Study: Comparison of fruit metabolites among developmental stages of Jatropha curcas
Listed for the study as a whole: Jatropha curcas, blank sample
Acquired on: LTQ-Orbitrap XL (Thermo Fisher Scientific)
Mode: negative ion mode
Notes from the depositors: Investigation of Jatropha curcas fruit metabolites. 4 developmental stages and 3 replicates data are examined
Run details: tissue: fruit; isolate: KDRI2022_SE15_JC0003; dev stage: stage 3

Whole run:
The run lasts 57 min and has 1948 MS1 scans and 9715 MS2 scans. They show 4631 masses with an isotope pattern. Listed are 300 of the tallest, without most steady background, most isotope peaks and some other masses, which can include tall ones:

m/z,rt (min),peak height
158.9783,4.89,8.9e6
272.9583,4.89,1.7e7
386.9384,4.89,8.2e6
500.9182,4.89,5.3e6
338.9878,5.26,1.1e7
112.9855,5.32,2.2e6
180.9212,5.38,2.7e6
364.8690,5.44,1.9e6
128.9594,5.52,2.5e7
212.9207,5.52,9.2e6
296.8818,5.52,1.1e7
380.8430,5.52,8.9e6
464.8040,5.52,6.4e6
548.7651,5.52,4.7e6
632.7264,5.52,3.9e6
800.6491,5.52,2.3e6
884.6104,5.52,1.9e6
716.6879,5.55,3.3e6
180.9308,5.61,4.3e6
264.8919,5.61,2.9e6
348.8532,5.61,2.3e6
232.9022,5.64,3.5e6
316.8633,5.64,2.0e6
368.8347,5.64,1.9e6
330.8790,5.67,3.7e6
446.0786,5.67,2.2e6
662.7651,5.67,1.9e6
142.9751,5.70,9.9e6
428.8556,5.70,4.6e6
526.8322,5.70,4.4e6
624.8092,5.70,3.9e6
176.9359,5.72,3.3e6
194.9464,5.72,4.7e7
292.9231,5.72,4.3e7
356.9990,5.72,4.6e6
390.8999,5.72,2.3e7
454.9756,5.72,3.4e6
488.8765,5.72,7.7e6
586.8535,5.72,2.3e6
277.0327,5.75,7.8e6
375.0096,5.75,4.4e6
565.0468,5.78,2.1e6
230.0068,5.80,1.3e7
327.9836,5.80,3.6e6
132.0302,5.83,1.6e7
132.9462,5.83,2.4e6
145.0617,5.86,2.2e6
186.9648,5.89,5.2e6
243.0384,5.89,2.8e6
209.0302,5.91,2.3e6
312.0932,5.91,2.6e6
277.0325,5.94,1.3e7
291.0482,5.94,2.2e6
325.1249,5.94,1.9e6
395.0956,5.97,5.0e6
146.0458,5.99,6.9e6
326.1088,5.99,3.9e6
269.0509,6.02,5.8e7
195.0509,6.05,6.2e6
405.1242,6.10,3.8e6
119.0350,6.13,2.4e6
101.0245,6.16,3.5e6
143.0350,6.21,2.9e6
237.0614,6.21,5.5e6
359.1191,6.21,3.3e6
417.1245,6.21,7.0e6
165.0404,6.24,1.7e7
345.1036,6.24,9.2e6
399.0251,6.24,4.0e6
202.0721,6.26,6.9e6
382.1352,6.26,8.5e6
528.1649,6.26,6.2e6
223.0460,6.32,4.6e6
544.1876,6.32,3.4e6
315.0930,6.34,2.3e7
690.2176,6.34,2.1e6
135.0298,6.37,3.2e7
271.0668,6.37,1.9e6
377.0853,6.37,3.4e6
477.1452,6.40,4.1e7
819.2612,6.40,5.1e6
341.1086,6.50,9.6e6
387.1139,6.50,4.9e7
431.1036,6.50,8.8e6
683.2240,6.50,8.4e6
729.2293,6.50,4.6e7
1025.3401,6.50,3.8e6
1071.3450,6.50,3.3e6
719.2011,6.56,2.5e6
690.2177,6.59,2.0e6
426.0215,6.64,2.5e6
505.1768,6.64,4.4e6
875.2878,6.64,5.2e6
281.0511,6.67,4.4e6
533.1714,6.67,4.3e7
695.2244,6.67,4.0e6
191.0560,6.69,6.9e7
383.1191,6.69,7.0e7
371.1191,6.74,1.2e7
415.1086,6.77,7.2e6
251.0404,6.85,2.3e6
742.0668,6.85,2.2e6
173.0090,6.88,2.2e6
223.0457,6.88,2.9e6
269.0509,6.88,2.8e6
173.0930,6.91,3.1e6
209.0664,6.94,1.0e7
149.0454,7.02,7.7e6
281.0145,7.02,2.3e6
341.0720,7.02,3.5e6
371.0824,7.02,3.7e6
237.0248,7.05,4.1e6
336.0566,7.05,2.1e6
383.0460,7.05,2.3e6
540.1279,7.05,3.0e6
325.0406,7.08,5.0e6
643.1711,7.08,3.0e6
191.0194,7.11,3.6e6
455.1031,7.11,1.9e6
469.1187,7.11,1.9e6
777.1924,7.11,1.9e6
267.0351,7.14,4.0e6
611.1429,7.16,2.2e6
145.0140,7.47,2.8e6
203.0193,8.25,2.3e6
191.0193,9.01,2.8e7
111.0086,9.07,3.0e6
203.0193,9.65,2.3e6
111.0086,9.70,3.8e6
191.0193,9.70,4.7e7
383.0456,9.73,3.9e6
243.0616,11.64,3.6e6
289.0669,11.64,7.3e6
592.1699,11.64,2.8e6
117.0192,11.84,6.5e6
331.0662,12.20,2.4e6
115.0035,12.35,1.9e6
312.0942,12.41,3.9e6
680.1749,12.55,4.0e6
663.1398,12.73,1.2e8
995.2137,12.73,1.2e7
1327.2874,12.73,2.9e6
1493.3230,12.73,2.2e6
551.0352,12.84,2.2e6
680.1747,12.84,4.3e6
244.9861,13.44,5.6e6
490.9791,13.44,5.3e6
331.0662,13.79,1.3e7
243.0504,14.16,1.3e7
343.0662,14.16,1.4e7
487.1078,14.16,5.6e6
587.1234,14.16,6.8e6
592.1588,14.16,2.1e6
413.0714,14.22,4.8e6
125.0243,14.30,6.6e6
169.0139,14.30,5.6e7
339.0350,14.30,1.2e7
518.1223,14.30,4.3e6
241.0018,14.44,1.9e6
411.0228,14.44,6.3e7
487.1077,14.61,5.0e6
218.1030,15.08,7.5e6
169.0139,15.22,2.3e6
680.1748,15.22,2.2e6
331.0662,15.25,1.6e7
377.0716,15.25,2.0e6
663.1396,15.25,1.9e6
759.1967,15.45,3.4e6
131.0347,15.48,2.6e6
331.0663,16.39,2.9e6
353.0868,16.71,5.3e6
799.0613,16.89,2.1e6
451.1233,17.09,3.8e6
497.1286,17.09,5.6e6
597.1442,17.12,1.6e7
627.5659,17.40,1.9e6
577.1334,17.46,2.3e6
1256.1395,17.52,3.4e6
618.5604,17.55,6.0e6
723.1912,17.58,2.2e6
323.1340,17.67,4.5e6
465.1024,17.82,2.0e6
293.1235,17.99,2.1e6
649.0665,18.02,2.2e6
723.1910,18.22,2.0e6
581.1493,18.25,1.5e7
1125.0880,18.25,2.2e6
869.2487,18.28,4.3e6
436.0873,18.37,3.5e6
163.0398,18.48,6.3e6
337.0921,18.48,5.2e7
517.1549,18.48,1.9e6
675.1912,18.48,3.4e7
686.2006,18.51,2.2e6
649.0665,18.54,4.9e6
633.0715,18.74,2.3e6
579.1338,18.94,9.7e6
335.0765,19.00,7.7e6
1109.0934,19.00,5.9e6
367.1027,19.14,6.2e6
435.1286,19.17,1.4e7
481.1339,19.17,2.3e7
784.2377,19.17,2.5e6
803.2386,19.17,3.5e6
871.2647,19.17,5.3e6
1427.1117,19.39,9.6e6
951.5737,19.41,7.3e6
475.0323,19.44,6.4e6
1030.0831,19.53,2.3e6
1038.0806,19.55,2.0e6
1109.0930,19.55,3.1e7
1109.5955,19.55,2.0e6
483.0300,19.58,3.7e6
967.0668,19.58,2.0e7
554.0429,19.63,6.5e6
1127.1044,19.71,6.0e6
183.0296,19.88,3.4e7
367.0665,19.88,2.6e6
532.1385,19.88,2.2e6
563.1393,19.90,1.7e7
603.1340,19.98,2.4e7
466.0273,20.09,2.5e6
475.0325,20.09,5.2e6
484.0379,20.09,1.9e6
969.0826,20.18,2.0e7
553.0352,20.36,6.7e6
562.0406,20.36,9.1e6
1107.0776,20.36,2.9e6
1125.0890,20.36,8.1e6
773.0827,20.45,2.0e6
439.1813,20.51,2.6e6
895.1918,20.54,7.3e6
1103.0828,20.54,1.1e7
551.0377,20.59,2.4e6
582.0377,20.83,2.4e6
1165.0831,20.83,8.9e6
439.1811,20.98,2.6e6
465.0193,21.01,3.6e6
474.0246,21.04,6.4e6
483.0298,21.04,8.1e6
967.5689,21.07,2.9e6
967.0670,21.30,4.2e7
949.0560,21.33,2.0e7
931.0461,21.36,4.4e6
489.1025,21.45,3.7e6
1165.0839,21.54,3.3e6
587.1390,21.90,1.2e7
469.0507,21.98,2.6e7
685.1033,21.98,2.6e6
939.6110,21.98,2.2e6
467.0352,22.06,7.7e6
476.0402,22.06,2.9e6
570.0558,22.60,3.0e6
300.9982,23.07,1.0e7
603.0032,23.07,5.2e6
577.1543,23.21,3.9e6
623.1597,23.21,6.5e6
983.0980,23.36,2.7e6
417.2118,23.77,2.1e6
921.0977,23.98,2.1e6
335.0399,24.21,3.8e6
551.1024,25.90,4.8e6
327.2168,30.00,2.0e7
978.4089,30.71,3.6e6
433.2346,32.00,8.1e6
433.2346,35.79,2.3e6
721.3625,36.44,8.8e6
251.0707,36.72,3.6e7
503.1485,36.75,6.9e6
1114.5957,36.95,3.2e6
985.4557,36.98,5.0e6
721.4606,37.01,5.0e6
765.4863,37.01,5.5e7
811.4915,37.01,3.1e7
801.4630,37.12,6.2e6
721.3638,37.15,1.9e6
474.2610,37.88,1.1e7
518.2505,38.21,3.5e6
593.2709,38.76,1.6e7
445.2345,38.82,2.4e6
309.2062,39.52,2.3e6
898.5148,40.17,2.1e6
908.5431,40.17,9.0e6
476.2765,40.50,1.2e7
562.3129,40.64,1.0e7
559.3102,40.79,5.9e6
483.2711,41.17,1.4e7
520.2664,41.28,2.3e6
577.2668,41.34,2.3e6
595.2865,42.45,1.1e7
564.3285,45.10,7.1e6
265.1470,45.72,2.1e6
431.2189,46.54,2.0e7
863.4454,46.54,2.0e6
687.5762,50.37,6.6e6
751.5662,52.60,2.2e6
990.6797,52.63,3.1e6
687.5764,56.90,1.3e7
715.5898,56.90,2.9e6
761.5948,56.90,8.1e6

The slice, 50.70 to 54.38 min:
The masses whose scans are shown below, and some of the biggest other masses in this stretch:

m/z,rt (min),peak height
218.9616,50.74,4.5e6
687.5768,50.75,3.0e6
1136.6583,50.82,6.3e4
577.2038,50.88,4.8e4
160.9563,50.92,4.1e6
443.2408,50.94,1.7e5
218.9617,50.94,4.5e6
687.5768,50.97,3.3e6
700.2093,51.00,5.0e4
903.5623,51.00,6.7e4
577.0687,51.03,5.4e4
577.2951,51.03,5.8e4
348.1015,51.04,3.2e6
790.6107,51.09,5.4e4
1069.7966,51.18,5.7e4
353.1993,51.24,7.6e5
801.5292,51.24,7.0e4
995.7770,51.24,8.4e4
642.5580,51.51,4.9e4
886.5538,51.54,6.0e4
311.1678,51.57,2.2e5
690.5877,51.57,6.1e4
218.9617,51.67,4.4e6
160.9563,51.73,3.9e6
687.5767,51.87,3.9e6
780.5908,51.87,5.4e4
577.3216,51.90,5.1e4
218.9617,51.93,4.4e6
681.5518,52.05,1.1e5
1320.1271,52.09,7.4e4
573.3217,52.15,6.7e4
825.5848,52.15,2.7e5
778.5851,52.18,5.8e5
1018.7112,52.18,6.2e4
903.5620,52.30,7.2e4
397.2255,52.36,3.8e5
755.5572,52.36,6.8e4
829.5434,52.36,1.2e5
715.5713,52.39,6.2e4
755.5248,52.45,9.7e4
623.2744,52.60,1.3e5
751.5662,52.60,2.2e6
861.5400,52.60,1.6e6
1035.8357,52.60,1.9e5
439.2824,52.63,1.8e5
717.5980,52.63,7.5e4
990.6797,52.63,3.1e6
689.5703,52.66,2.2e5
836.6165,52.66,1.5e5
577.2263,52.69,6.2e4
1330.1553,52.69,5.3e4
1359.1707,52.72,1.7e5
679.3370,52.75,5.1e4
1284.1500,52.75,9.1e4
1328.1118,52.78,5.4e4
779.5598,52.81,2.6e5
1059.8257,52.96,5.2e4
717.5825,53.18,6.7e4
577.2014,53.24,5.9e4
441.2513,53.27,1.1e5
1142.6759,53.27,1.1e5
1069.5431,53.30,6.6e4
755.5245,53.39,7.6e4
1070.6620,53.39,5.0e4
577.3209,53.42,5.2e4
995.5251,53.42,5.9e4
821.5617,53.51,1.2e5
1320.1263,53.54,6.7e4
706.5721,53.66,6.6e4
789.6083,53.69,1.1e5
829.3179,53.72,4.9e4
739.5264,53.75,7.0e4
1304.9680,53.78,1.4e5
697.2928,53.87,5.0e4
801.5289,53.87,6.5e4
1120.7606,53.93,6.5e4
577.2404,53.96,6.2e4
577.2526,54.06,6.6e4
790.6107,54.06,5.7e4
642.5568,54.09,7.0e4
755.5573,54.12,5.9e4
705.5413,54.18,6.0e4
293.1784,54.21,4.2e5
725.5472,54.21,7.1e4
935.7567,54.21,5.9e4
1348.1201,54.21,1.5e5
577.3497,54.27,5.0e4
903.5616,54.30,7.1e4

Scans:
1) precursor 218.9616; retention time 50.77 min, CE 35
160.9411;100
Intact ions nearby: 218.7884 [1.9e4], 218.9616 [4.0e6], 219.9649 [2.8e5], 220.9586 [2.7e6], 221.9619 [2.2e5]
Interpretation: Ion formula C8H5Cl2O3-; adduct and structure open. A better scan would help confirm this. Some main peaks are unassigned, so the spectrum may be mixed.

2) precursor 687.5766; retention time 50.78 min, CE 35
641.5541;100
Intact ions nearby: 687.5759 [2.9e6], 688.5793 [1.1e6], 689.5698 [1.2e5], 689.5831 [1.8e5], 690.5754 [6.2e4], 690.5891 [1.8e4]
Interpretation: Likely inorganic or metal-containing ion. A better scan would help confirm this.

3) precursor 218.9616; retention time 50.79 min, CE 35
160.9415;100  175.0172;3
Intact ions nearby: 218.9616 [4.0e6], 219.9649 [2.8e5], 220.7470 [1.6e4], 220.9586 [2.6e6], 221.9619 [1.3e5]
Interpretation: Ion formula C8H5Cl2O3-; adduct and structure open. A better scan would help confirm this. Some main peaks are unassigned, so the spectrum may be mixed.

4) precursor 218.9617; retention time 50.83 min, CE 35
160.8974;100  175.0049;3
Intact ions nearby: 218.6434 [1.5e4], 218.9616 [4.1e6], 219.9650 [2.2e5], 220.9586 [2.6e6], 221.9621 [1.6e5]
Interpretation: Ion formula probably C8H5Cl2O3-. A better scan would help confirm this. Some main peaks are unassigned, so the spectrum may be mixed.

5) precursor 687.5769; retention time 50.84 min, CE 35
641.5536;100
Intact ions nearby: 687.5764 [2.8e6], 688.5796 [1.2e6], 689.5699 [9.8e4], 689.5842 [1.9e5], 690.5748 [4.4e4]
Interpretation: Likely inorganic or metal-containing ion. A better scan would help confirm this.

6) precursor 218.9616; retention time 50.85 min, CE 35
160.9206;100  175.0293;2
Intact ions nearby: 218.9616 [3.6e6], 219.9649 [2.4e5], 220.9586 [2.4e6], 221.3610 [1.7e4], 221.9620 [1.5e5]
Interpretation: Ion formula C8H5Cl2O3-; adduct and structure open. A better scan would help confirm this. Some main peaks are unassigned, so the spectrum may be mixed.

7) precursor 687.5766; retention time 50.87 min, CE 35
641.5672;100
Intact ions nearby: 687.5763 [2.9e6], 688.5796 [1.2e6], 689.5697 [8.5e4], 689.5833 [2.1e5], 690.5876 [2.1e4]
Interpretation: Likely inorganic or metal-containing ion. A better scan would help confirm this.

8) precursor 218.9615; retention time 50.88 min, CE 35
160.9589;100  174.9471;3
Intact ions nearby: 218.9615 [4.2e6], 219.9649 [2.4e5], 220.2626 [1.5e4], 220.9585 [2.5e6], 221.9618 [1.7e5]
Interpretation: [M-H]- of C8H6Cl2O3; best candidate, uncertain: 2,4-Dichlorophenoxyacetic acid, O=C(O)COc1ccc(Cl)cc1Cl. Some main peaks are unassigned, so the spectrum may be mixed.

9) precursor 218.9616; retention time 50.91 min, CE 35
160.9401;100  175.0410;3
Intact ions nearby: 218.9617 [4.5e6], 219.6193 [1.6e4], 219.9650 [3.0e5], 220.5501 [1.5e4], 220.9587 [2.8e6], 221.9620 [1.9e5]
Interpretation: Ion formula C8H5Cl2O3-; adduct and structure open. A better scan would help confirm this. Some main peaks are unassigned, so the spectrum may be mixed.

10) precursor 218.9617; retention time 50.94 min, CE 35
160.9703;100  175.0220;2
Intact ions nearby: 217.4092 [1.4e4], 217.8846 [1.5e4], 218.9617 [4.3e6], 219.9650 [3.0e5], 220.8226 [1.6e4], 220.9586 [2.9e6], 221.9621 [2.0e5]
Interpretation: Ion formula probably C8H5Cl2O3-. Some main peaks are unassigned, so the spectrum may be mixed.

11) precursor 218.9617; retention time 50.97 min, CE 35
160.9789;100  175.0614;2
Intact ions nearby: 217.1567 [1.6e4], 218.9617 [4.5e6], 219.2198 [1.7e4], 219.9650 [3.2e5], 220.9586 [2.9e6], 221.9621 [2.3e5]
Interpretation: Ion formula probably C8H5Cl2O3-. Some main peaks are unassigned, so the spectrum may be mixed.

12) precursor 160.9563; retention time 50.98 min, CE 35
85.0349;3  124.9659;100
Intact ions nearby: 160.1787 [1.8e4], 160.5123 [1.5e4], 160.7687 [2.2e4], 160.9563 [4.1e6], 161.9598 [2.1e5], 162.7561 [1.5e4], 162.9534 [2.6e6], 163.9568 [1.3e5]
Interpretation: Ion formula probably C6H3Cl2O-. May be an in-source fragment. Some main peaks are unassigned, so the spectrum may be mixed.

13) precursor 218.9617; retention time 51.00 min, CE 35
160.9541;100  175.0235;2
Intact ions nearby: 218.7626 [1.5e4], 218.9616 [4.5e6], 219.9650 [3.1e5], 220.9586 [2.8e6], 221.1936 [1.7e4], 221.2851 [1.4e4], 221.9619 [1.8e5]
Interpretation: Ion formula C8H5Cl2O3-; adduct and structure open. Some main peaks are unassigned, so the spectrum may be mixed.

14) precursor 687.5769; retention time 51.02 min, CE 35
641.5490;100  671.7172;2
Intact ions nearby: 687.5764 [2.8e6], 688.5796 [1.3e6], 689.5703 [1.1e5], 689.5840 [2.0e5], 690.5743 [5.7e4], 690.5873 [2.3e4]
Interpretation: Likely inorganic or metal-containing ion. A better scan would help confirm this.

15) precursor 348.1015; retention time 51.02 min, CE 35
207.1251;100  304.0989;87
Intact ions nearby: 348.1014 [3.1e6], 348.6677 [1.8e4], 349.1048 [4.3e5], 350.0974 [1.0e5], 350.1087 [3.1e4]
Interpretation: Ion formula probably C16H18N3O4S-. A better scan would help confirm this.

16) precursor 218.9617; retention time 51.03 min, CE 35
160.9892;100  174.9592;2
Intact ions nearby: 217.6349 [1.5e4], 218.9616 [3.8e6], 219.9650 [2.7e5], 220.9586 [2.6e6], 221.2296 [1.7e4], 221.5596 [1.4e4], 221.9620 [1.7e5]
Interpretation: Ion formula probably C8H5Cl2O3-. A better scan would help confirm this. Some main peaks are unassigned, so the spectrum may be mixed.

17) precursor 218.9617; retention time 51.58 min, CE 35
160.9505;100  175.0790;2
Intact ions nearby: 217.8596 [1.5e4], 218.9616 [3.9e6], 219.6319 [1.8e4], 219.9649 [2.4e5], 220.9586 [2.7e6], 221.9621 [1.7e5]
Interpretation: Ion formula C8H5Cl2O3-; adduct and structure open. A better scan would help confirm this. Some main peaks are unassigned, so the spectrum may be mixed.

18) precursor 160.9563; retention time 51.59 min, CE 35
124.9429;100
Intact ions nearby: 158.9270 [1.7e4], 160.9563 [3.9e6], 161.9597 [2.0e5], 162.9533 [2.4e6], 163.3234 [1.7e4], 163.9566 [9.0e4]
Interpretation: Ion formula probably C6H3Cl2O-. A better scan would help confirm this. Some main peaks are unassigned, so the spectrum may be mixed.

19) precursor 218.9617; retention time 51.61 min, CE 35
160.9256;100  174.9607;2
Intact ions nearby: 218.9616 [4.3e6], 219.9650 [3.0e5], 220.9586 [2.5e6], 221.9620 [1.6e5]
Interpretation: Ion formula probably C8H5Cl2O3-. A better scan would help confirm this. Some main peaks are unassigned, so the spectrum may be mixed.

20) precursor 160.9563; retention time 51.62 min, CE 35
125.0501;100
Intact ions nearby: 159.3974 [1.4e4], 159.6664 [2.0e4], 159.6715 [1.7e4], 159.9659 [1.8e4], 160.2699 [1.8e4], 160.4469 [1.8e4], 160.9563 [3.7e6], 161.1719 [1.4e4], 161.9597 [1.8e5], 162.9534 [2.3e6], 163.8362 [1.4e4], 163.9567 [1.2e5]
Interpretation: Ion formula probably C6H3Cl2O-. A better scan would help confirm this. Some main peaks are unassigned, so the spectrum may be mixed.

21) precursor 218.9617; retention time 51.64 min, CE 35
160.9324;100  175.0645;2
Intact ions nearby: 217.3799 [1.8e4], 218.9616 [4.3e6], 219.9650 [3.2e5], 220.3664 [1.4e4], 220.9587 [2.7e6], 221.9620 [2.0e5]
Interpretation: Ion formula probably C8H5Cl2O3-. Some main peaks are unassigned, so the spectrum may be mixed.

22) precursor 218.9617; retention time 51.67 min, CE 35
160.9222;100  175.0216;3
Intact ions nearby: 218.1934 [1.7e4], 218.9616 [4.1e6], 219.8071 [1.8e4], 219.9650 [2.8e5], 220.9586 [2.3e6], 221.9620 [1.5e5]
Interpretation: Ion formula probably C8H5Cl2O3-. Some main peaks are unassigned, so the spectrum may be mixed.

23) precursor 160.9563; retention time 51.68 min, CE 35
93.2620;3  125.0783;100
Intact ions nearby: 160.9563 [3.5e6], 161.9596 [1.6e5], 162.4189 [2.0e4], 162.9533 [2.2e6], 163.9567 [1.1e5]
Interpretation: Ion formula probably C6H3Cl2O-. A better scan would help confirm this. Some main peaks are unassigned, so the spectrum may be mixed.

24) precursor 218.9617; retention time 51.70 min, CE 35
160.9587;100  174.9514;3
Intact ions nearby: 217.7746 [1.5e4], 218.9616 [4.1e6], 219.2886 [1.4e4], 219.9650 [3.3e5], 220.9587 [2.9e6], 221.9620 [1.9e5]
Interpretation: Ion formula C8H5Cl2O3-; adduct and structure open. A better scan would help confirm this. Some main peaks are unassigned, so the spectrum may be mixed.

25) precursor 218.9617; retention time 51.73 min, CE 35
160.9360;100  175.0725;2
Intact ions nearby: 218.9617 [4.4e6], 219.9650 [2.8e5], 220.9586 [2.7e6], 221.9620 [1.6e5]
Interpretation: Ion formula C8H5Cl2O3-; adduct and structure open. A better scan would help confirm this. Some main peaks are unassigned, so the spectrum may be mixed.

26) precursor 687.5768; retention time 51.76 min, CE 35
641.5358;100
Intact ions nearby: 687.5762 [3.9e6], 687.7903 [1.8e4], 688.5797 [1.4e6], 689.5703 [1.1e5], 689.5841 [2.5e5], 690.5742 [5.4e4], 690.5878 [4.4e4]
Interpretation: Likely inorganic or metal-containing ion. A better scan would help confirm this.

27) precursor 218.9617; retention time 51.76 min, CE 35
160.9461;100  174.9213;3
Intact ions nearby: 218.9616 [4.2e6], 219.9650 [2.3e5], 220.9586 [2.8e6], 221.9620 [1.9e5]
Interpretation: Ion formula probably C8H5Cl2O3-. A better scan would help confirm this. Some main peaks are unassigned, so the spectrum may be mixed.

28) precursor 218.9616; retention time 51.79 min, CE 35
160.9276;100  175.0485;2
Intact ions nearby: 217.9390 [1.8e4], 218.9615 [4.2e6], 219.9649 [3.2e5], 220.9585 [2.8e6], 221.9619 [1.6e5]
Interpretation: Ion formula C8H5Cl2O3-; adduct and structure open. A better scan would help confirm this. Some main peaks are unassigned, so the spectrum may be mixed.

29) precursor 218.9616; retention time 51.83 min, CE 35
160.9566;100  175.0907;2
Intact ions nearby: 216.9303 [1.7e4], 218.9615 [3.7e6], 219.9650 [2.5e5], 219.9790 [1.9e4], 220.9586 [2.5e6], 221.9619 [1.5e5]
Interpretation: [M-H]- of C8H6Cl2O3; best candidate, uncertain: 2,4-Dichlorophenoxyacetic acid, O=C(O)COc1ccc(Cl)cc1Cl. Likely class: Benzene and substituted derivatives.
Assigned peaks: 160.9566: C6H3Cl2O- (loss of C2H2O2)
Chance of each structure for C8H6Cl2O3 [M-H]-: 60% 2,4-Dichlorophenoxyacetic acid, O=C(O)COc1ccc(Cl)cc1Cl; 5% 3,4-dichlorophenoxyacetic acid, O=C(O)COc1ccc(Cl)c(Cl)c1; 35% something else

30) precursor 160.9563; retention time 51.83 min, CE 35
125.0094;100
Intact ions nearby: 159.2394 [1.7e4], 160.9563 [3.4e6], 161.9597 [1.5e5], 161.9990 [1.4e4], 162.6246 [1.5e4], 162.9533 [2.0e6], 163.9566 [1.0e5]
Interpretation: Ion formula probably C6H3Cl2O-. May be an in-source fragment. Some main peaks are unassigned, so the spectrum may be mixed.

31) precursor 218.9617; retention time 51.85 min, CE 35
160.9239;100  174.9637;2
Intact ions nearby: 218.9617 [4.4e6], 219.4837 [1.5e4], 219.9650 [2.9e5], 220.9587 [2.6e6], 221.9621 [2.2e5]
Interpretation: Ion formula C8H5Cl2O3-; adduct and structure open. A better scan would help confirm this. Some main peaks are unassigned, so the spectrum may be mixed.

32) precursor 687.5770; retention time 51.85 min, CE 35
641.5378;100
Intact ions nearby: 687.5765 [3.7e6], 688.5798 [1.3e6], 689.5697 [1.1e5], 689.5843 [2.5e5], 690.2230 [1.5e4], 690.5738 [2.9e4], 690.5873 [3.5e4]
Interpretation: Likely inorganic or metal-containing ion. A better scan would help confirm this.

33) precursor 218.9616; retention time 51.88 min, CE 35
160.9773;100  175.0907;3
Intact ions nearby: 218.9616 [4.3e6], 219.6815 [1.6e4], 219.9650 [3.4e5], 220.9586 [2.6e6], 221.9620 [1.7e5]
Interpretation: Ion formula probably C8H5Cl2O3-. Some main peaks are unassigned, so the spectrum may be mixed.

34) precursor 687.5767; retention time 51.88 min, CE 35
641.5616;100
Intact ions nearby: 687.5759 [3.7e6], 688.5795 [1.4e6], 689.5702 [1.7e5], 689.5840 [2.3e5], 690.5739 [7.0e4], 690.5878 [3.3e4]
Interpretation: Likely inorganic or metal-containing ion. A better scan would help confirm this.

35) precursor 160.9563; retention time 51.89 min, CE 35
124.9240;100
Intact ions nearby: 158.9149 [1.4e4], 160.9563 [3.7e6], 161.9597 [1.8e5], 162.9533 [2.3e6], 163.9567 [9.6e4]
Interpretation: Ion formula C6H3Cl2O-; adduct and structure open. May be an in-source fragment. Some main peaks are unassigned, so the spectrum may be mixed.

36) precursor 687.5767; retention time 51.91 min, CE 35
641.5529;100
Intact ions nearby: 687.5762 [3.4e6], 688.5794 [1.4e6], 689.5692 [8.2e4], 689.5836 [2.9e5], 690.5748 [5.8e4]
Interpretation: Likely inorganic or metal-containing ion. A better scan would help confirm this.

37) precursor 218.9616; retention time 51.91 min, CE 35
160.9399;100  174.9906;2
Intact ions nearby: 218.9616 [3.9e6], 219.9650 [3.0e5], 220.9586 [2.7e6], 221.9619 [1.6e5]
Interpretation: Ion formula C8H5Cl2O3-; adduct and structure open. A better scan would help confirm this. Some main peaks are unassigned, so the spectrum may be mixed.

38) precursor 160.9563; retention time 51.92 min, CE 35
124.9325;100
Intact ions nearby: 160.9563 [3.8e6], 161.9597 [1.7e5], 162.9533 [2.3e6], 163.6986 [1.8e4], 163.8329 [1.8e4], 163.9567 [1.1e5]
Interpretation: Ion formula probably C6H3Cl2O-. May be an in-source fragment.

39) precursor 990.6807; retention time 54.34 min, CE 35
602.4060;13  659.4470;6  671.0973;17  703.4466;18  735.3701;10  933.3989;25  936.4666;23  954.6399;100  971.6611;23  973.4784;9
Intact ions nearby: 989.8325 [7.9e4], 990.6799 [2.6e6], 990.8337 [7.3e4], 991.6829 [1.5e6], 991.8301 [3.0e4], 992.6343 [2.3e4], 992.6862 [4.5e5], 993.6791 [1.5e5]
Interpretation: Ion formula probably C56H97NO11P-. A better scan would help confirm this.

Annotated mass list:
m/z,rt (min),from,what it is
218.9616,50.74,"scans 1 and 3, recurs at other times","probably C8H5Cl2O3- (the spectrum may be mixed) (perhaps background, or a peak's tail)"
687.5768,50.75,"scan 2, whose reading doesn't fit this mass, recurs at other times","unknown (perhaps background, or a peak's tail)"
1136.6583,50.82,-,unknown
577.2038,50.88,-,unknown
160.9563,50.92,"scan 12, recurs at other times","tentatively C6H3Cl2O- (the spectrum may be mixed) (perhaps background, or a peak's tail)"
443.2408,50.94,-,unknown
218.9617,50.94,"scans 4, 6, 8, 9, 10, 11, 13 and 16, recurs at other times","tentatively 2,4-Dichlorophenoxyacetic acid, C8H6Cl2O3 [M-H]- (the spectrum may be mixed) (perhaps background, or a peak's tail)"
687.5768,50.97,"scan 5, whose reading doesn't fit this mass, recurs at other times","unknown (perhaps background, or a peak's tail)"
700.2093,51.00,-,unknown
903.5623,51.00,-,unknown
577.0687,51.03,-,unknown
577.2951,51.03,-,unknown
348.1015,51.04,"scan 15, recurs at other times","tentatively C16H18N3O4S- (perhaps background, or a peak's tail)"
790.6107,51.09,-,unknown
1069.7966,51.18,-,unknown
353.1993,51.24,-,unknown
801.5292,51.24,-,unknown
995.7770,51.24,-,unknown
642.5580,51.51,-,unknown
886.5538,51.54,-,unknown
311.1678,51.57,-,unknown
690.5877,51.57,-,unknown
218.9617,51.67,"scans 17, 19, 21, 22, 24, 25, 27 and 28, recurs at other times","probably C8H5Cl2O3- (the spectrum may be mixed) (perhaps background, or a peak's tail)"
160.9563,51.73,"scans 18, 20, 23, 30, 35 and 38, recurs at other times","tentatively C6H3Cl2O- (the spectrum may be mixed) (perhaps background, or a peak's tail)"
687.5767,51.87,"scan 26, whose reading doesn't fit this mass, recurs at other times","unknown (perhaps background, or a peak's tail)"
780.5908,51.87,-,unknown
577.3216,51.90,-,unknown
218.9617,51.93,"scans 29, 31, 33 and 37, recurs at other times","tentatively 2,4-Dichlorophenoxyacetic acid, C8H6Cl2O3 [M-H]- (perhaps background, or a peak's tail)"
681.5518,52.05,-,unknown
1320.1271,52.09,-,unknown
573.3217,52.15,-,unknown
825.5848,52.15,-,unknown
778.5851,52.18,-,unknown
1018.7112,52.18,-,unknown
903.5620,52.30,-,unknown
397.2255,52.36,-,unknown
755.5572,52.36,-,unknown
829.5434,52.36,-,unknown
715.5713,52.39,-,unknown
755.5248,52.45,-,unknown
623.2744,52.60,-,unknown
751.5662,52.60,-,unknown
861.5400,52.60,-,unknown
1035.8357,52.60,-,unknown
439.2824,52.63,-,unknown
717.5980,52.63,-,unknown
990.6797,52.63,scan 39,tentatively C56H97NO11P-
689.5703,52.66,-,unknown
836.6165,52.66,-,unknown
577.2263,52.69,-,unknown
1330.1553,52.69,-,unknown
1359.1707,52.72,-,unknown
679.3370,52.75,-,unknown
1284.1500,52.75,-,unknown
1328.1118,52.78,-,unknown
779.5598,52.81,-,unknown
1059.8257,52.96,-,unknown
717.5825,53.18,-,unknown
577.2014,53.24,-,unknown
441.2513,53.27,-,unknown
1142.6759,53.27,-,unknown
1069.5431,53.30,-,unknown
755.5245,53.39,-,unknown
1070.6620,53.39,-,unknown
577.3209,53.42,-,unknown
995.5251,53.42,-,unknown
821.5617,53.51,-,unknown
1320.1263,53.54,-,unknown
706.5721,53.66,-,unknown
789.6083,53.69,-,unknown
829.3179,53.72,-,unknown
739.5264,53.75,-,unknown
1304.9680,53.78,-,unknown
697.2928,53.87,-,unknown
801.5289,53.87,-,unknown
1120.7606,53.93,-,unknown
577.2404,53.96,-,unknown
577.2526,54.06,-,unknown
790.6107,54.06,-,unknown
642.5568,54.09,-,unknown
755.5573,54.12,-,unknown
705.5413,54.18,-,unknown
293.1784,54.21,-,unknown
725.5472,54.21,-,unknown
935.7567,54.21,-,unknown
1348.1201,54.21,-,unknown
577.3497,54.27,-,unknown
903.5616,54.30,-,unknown